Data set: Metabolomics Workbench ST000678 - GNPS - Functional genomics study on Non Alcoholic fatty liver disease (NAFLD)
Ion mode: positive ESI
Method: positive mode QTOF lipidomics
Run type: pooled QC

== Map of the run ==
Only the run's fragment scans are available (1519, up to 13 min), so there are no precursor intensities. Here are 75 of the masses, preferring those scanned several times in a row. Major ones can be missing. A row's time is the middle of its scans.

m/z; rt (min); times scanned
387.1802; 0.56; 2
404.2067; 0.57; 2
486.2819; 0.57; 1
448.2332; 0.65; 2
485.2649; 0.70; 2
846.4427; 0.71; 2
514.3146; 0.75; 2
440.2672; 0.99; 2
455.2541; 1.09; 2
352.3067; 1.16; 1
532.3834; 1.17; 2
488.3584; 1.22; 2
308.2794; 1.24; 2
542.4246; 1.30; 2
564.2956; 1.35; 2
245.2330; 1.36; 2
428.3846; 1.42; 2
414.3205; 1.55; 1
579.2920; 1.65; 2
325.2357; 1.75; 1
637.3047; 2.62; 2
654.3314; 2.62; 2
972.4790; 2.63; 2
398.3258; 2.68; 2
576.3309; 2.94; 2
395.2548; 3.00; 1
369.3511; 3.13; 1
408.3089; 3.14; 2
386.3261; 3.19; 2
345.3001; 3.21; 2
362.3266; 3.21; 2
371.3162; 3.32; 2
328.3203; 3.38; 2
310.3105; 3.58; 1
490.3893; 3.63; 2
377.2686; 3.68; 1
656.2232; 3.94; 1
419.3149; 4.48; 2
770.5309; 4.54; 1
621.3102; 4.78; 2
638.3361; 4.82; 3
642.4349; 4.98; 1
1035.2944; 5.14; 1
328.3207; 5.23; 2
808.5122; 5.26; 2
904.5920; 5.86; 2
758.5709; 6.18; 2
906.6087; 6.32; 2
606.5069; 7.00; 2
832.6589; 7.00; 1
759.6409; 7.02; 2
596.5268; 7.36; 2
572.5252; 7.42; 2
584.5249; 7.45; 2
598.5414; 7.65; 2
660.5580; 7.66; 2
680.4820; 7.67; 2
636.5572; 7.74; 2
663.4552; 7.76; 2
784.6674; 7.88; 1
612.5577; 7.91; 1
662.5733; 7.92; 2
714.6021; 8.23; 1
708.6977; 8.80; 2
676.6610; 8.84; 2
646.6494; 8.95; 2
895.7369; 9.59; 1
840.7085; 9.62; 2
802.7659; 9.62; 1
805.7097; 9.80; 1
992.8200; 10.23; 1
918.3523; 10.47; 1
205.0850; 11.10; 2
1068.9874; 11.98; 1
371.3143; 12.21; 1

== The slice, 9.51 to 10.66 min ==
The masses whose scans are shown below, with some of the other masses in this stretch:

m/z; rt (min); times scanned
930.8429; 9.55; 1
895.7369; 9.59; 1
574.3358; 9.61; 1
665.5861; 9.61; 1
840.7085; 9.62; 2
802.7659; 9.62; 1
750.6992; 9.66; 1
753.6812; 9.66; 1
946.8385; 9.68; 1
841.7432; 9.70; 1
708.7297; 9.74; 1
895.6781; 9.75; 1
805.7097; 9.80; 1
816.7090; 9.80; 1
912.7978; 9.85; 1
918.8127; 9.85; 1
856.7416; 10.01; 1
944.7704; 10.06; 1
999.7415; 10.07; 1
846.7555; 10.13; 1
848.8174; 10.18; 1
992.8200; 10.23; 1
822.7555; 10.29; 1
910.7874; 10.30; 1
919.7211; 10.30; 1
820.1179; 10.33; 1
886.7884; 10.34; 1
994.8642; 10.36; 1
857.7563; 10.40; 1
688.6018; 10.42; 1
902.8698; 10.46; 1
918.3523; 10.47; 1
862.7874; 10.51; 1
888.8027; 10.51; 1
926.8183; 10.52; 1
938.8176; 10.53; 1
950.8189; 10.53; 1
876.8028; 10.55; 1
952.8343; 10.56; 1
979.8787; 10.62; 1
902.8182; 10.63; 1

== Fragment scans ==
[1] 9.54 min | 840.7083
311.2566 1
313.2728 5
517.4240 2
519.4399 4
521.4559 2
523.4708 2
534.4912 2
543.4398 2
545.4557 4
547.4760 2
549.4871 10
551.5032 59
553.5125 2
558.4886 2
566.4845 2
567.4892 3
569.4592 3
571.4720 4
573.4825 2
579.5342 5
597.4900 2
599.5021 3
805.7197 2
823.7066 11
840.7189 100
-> Ion C53H94NO6+, likely [M+NH4]+ of C53H90O6; structure open. Estimated probability 0.92. Likely class: Glycerolipids.
Annotated peaks: 313.2728 = C19H37O3+; 519.4399 = C33H59O4+; 545.4557 = C35H61O4+; 549.4871 = C35H65O4+; 551.5032 = C35H67O4+; 569.4592 = C37H61O4+; 571.4720 = C37H63O4+; 579.5342 = C37H71O4+; 599.5021 = C39H67O4+

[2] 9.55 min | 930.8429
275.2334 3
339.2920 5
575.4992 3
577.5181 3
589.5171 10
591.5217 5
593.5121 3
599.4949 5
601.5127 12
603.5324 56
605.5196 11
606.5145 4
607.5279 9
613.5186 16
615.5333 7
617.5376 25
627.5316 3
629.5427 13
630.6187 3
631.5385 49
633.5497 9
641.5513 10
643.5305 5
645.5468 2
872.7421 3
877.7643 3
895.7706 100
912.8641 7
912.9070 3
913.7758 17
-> Best ion formula, uncertain: C59H112NO6+.

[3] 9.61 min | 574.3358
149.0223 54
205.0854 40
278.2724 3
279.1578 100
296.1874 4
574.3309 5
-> Formula candidates: C32H48NO8+, score 0.26.

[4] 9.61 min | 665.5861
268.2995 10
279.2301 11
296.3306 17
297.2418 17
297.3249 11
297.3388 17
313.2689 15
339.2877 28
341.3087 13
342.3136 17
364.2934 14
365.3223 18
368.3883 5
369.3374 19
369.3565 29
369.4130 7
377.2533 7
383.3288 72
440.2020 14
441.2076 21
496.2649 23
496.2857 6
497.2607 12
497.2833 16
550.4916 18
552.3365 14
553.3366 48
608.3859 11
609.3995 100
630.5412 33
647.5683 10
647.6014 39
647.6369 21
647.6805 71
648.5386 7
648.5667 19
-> Best ion formula, uncertain: C45H77O3+. Another ion of the same compound would help confirm this.

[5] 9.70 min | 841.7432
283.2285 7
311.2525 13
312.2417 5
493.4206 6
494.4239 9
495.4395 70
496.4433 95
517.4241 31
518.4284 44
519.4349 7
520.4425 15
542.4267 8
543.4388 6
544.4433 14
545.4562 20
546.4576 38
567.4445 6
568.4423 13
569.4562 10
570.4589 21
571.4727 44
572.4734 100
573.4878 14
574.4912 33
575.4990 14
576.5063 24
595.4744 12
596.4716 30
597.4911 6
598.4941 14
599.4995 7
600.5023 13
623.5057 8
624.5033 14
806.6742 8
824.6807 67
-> Reads as siloxane background ion. A better scan would help confirm this. Estimated probability 0.86.

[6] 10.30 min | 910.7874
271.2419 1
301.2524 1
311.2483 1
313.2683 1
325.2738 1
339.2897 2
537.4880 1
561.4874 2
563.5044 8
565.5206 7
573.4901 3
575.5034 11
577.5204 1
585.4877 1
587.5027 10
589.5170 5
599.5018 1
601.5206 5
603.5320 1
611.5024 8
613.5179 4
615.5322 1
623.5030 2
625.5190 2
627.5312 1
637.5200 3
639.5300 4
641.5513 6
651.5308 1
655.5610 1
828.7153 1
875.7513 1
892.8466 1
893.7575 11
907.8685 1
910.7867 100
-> [M+NH4]+ of TG 55:6, C58H100O6 (rule-based lipid annotation). Sum composition; the individual chains are not resolved.
Annotated peaks: 271.2419 = C20H31+; 301.2524 = C21H33O+; 325.2738 = C20H37O3+; 339.2897 = C21H39O3+; 537.4880 = C34H65O4+; 561.4874 = C36H65O4+; 563.5044 = C36H67O4+; 565.5206 = C36H69O4+; 573.4901 = C37H65O4+; 575.5034 = C37H67O4+; 577.5204 = C37H69O4+; 585.4877 = C38H65O4+; 587.5027 = C38H67O4+; 589.5170 = C38H69O4+; 599.5018 = C39H67O4+; 601.5206 = C39H69O4+; 603.5320 = C39H71O4+; 611.5024 = C40H67O4+; 613.5179 = C40H69O4+; 615.5322 = C40H71O4+; 623.5030 = C41H67O4+; 625.5190 = C41H69O4+; 627.5312 = C41H71O4+; 637.5200 = C42H69O4+; 639.5300 = C42H71O4+; 641.5513 = C42H73O4+; 651.5308 = C43H71O4+; 655.5610 = C43H75O4+; 875.7513 = C58H99O5+ (H2O + NH3 lost); 893.7575 = C58H101O6+ (NH3 lost); 910.7867 = C58H104NO6+ precursor

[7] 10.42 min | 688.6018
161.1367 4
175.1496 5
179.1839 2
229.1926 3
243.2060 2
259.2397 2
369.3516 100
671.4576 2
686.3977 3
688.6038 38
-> Level 3: CE 20:5 | C47H74O2 | [M+NH4]+.
Annotated peaks: 369.3516 = C27H45+; 688.6038 = C47H78NO2+ precursor

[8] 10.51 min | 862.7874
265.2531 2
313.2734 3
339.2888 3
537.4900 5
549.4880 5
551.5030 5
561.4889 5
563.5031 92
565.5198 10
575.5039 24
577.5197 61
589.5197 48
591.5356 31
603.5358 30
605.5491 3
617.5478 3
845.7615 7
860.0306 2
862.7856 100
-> Level 3: TG 51:2 | C54H100O6 | [M+NH4]+. Only the total of carbons and double bonds is known.
Annotated peaks: 537.4900 = C34H65O4+; 549.4880 = C35H65O4+; 551.5030 = C35H67O4+; 561.4889 = C36H65O4+; 563.5031 = C36H67O4+; 565.5198 = C36H69O4+; 575.5039 = C37H67O4+; 577.5197 = C37H69O4+; 589.5197 = C38H69O4+; 591.5356 = C38H71O4+; 603.5358 = C39H71O4+; 845.7615 = C54H101O6+ (NH3 lost); 862.7856 = C54H104NO6+ precursor

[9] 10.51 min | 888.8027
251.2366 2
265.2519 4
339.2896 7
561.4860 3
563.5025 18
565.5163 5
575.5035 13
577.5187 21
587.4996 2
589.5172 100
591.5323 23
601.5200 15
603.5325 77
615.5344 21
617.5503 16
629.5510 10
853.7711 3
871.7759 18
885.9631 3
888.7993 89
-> [M+NH4]+ of TG 53:3, C56H102O6 (rule-based lipid annotation).
Annotated peaks: 339.2896 = C21H39O3+; 563.5025 = C36H67O4+; 565.5163 = C36H69O4+; 575.5035 = C37H67O4+; 577.5187 = C37H69O4+; 589.5172 = C38H69O4+; 591.5323 = C38H71O4+; 601.5200 = C39H69O4+; 603.5325 = C39H71O4+; 615.5344 = C40H71O4+; 617.5503 = C40H73O4+; 629.5510 = C41H73O4+; 871.7759 = C56H103O6+ (NH3 lost); 888.7993 = C56H106NO6+ precursor

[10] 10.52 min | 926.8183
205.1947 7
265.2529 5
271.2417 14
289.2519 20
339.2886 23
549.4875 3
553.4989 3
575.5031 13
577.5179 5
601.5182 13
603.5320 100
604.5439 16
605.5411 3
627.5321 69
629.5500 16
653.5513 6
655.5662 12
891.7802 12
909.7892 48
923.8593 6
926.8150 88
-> [M+NH4]+ of TG 56:5, C59H104O6 (rule-based lipid annotation).
Annotated peaks: 205.1947 = C15H25+; 265.2529 = C18H33O+; 271.2417 = C20H31+; 289.2519 = C20H33O+; 339.2886 = C21H39O3+; 575.5031 = C37H67O4+; 577.5179 = C37H69O4+; 601.5182 = C39H69O4+; 603.5320 = C39H71O4+; 627.5321 = C41H71O4+; 629.5500 = C41H73O4+; 653.5513 = C43H73O4+; 655.5662 = C43H75O4+; 891.7802 = C59H103O5+ (H2O + NH3 lost); 909.7892 = C59H105O6+ (NH3 lost); 926.8150 = C59H108NO6+ precursor

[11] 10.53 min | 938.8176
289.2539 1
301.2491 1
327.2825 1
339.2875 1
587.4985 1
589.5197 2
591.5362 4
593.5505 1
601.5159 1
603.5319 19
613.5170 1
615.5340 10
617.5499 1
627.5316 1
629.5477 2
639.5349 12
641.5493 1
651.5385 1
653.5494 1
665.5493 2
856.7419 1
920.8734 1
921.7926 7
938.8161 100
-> Lipid: TG 57:6 (C60H104O6, [M+NH4]+).
Annotated peaks: 339.2875 = C21H39O3+; 589.5197 = C38H69O4+; 591.5362 = C38H71O4+; 593.5505 = C38H73O4+; 601.5159 = C39H69O4+; 603.5319 = C39H71O4+; 613.5170 = C40H69O4+; 615.5340 = C40H71O4+; 617.5499 = C40H73O4+; 627.5316 = C41H71O4+; 629.5477 = C41H73O4+; 639.5349 = C42H71O4+; 651.5385 = C43H71O4+; 665.5493 = C44H73O4+; 856.7419 = C54H98NO6+ (C6H10 lost); 921.7926 = C60H105O6+ (NH3 lost); 938.8161 = C60H108NO6+ precursor

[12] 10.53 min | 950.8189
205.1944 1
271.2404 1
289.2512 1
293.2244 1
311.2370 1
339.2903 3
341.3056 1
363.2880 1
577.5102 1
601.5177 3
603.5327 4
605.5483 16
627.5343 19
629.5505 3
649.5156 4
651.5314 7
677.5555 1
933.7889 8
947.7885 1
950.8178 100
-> triacylglycerol; TG 58:7; C61H104O6; [M+NH4]+.
Annotated peaks: 271.2404 = C20H31+; 289.2512 = C20H33O+; 311.2370 = C22H31O+; 339.2903 = C21H39O3+; 601.5177 = C39H69O4+; 603.5327 = C39H71O4+; 605.5483 = C39H73O4+; 627.5343 = C41H71O4+; 629.5505 = C41H73O4+; 649.5156 = C43H69O4+; 651.5314 = C43H71O4+; 933.7889 = C61H105O6+ (NH3 lost); 950.8178 = C61H108NO6+ precursor

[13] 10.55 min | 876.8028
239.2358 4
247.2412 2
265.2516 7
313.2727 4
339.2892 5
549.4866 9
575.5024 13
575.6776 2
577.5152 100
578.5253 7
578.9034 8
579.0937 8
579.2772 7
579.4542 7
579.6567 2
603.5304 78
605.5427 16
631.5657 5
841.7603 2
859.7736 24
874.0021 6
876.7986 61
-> Lipid: TG 52:2 (C55H102O6, [M+NH4]+).
Annotated peaks: 265.2516 = C18H33O+; 339.2892 = C21H39O3+; 549.4866 = C35H65O4+; 575.5024 = C37H67O4+; 577.5152 = C37H69O4+; 603.5304 = C39H71O4+; 631.5657 = C41H75O4+; 859.7736 = C55H103O6+ (NH3 lost); 876.7986 = C55H106NO6+ precursor

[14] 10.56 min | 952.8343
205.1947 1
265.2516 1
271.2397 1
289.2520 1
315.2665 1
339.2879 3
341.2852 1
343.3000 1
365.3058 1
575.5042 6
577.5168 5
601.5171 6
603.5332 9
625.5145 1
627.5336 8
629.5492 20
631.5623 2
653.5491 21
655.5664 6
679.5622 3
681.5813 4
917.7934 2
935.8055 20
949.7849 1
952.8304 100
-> [M+NH4]+ of TG 58:6, C61H106O6 (rule-based lipid annotation).
Annotated peaks: 271.2397 = C20H31+; 289.2520 = C20H33O+; 315.2665 = C22H35O+; 339.2879 = C21H39O3+; 365.3058 = C23H41O3+; 575.5042 = C37H67O4+; 577.5168 = C37H69O4+; 601.5171 = C39H69O4+; 603.5332 = C39H71O4+; 625.5145 = C41H69O4+; 627.5336 = C41H71O4+; 629.5492 = C41H73O4+; 631.5623 = C41H75O4+; 653.5491 = C43H73O4+; 655.5664 = C43H75O4+; 679.5622 = C45H75O4+; 681.5813 = C45H77O4+; 917.7934 = C61H105O5+ (H2O + NH3 lost); 935.8055 = C61H107O6+ (NH3 lost); 952.8304 = C61H110NO6+ precursor

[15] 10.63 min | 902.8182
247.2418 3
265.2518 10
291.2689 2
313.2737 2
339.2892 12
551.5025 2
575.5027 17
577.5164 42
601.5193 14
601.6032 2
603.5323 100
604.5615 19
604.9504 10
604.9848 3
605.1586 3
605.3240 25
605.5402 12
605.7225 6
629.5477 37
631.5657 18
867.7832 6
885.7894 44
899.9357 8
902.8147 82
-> triacylglycerol; TG 54:3; C57H104O6; [M+NH4]+.
Annotated peaks: 265.2518 = C18H33O+; 339.2892 = C21H39O3+; 575.5027 = C37H67O4+; 577.5164 = C37H69O4+; 601.5193 = C39H69O4+; 603.5323 = C39H71O4+; 604.5615 = C39H74NO3+; 629.5477 = C41H73O4+; 631.5657 = C41H75O4+; 867.7832 = C57H103O5+ (H2O + NH3 lost); 885.7894 = C57H105O6+ (NH3 lost); 902.8147 = C57H108NO6+ precursor

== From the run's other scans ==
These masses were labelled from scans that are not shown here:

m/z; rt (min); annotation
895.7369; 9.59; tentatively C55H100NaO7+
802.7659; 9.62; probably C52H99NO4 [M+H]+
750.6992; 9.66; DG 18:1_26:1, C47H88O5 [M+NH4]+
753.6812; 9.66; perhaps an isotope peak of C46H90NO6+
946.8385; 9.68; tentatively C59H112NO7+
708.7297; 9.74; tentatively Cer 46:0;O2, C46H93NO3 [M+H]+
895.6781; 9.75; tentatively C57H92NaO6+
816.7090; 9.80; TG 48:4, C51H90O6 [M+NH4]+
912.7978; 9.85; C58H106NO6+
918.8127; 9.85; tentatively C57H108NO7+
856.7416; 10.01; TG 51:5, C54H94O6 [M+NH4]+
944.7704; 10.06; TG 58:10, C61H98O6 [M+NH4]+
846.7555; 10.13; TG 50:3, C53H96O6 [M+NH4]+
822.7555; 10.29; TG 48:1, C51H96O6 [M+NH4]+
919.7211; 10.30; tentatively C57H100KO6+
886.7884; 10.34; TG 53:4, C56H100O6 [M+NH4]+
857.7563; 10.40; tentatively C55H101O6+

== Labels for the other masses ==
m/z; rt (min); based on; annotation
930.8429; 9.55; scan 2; tentatively C59H112NO6+
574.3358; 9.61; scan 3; no label
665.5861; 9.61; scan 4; tentatively C45H77O3+
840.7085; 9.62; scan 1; probably C53H90O6 [M+NH4]+
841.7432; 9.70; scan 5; probably a siloxane background ion
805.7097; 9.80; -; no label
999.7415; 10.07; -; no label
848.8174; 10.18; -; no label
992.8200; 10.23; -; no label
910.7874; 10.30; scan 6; TG 55:6, C58H100O6 [M+NH4]+
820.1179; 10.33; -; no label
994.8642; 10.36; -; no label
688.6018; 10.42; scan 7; CE 20:5, C47H74O2 [M+NH4]+
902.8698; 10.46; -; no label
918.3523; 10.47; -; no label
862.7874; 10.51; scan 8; TG 51:2, C54H100O6 [M+NH4]+
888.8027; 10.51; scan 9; TG 53:3, C56H102O6 [M+NH4]+
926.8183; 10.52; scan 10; TG 56:5, C59H104O6 [M+NH4]+
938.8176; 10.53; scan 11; TG 57:6, C60H104O6 [M+NH4]+
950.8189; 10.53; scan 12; TG 58:7, C61H104O6 [M+NH4]+
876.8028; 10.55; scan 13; TG 52:2, C55H102O6 [M+NH4]+
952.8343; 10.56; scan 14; TG 58:6, C61H106O6 [M+NH4]+
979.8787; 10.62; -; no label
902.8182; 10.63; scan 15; TG 54:3, C57H104O6 [M+NH4]+